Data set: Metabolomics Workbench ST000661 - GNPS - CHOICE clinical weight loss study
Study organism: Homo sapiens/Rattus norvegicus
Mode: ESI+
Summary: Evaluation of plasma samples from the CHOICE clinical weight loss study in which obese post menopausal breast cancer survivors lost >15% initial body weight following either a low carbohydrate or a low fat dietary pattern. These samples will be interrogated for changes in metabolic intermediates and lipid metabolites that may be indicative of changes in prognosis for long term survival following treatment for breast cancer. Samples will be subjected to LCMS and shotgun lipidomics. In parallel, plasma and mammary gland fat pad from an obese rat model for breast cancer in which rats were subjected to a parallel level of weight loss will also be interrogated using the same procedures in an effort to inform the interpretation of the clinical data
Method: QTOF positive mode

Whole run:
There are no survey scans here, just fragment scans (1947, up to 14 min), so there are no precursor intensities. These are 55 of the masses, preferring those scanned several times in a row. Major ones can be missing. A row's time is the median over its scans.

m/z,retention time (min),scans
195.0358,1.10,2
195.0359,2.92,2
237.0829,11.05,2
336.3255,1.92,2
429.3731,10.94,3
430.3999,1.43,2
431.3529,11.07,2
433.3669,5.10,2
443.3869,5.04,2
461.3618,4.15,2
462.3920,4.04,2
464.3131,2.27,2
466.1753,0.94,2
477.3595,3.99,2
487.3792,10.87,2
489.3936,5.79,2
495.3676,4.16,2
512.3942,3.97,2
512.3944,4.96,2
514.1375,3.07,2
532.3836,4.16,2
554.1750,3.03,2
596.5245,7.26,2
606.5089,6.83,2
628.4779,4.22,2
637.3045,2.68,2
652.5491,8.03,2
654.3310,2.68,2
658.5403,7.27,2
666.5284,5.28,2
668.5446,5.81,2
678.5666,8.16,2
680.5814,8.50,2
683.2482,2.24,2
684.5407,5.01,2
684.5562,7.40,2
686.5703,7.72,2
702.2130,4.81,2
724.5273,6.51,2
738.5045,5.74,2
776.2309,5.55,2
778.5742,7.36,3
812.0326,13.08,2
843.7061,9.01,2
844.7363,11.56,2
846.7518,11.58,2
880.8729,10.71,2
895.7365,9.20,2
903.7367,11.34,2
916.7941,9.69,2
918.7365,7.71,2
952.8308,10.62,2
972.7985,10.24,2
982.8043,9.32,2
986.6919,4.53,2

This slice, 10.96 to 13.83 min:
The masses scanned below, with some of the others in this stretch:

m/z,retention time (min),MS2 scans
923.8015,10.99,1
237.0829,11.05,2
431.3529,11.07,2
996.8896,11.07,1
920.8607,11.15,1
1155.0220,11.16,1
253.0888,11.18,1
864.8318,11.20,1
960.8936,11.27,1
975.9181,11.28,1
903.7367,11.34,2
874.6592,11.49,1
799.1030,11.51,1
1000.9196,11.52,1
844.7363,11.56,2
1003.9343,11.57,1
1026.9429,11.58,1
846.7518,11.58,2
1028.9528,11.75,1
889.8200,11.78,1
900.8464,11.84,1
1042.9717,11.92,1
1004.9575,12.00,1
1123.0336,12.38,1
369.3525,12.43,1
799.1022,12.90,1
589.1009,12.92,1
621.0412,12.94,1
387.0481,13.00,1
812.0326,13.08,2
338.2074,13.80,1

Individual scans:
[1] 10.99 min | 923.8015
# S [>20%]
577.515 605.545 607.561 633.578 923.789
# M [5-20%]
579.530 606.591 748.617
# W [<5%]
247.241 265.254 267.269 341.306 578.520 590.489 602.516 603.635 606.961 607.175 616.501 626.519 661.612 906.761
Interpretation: Composition C58H108NaO6+; not identified further. This ion alone may not settle the call.

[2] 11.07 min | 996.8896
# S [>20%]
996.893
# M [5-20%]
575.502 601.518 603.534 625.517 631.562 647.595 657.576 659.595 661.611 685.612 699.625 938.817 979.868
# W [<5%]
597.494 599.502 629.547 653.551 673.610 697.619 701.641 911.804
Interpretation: Best ion formula, uncertain: C64H118NO6+.
Peak formulas, by exact mass:
- 575.502 C37H67O4+
- 599.502 C39H67O4+
- 601.518 C39H69O4+
- 603.534 C39H71O4+
- 653.551 C43H73O4+
- 661.611 C43H81O4+
- 685.612 C45H81O4+
- 697.619 C46H81O4+
- 911.804 C59H107O6+ (C5H11N lost)
- 938.817 C60H108NO6+ (C4H10 lost)
- 979.868 C64H115O6+ (NH3 lost)
- 996.893 C64H118NO6+ precursor

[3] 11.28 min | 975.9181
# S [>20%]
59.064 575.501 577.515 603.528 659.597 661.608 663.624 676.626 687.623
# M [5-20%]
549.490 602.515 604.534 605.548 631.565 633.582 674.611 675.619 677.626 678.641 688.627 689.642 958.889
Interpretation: Best ion formula, uncertain: C62H120NO6+. The selected precursor is its M+1 isotope peak.

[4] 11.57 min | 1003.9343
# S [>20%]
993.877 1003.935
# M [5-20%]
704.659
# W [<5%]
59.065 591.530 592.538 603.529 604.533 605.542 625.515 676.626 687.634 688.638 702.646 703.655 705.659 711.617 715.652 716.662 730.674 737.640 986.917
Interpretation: Composition C63H123N2O6+; not identified further. This ion alone may not settle the call.

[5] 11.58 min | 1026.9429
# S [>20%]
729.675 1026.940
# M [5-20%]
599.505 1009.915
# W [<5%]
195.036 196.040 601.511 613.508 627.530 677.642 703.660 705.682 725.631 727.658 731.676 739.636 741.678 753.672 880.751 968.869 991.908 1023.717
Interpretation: Likely formula C66H120O6 ([M+NH4]+, ion C66H124NO6+).
Peak formulas, by exact mass:
- 599.505 C39H67O4+
- 677.642 C44H85O4+
- 703.660 C46H87O4+
- 727.658 C48H87O4+
- 729.675 C48H89O4+
- 741.678 C49H89O4+
- 968.869 C62H114NO6+ (C4H10 lost)
- 991.908 C66H119O5+ (H2O + NH3 lost)
- 1009.915 C66H121O6+ (NH3 lost)
- 1026.940 C66H124NO6+ precursor

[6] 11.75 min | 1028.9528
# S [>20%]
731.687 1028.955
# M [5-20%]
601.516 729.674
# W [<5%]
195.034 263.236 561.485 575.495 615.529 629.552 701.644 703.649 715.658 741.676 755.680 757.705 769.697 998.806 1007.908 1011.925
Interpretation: Composition C66H126NO6+; not identified further.

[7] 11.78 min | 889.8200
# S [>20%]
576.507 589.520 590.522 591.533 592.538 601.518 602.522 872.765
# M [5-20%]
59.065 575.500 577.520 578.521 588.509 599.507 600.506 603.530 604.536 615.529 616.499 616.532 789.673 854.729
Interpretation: Best ion formula, uncertain: C57H109O6+.

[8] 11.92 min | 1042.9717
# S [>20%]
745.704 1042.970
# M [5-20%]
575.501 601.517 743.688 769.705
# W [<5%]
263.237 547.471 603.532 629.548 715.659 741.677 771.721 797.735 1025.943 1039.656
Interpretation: Composition C67H128NO6+; not identified further. A better scan would help confirm this.

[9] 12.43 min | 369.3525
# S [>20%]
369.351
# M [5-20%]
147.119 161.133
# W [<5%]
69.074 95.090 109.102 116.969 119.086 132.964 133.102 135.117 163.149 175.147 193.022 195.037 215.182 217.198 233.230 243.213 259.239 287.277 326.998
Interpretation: Best ion formula, uncertain: C27H45+.

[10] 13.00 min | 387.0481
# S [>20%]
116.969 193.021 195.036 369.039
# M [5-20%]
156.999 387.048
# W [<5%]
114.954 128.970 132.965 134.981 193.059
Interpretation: Precursor loses H2O to 369.039. Candidate ion formulas, none certain: C15H16FN2O5S2+ 0.15.

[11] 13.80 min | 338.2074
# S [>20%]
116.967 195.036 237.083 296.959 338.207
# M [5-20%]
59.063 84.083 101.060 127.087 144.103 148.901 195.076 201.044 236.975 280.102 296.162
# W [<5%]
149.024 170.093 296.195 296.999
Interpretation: Low-mass fragments fit 144.103 C7H14NO2+, 101.060 C5H9O2+.

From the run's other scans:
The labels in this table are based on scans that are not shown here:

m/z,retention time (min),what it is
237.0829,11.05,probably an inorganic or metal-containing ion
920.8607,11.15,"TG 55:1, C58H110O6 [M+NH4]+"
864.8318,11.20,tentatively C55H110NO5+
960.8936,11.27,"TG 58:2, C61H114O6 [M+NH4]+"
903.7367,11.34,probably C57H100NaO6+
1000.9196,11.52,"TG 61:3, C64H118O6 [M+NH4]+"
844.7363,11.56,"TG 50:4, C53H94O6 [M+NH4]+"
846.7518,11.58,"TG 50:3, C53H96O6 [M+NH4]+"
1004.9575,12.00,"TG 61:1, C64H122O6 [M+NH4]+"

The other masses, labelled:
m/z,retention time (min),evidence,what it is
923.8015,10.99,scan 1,probably C58H108NaO6+
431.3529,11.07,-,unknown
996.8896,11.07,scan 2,tentatively C64H118NO6+
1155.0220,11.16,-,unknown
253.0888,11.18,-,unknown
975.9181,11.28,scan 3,perhaps an isotope peak of C62H120NO6+
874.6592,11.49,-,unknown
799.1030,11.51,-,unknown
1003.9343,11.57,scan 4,probably C63H123N2O6+
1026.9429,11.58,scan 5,probably C66H120O6 [M+NH4]+
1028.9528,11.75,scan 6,probably C66H126NO6+
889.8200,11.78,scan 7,tentatively C57H109O6+
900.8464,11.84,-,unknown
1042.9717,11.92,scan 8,probably C67H128NO6+
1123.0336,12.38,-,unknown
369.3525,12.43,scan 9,tentatively C27H45+
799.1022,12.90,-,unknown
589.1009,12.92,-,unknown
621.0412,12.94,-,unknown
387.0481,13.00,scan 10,unknown
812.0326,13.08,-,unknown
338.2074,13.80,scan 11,unknown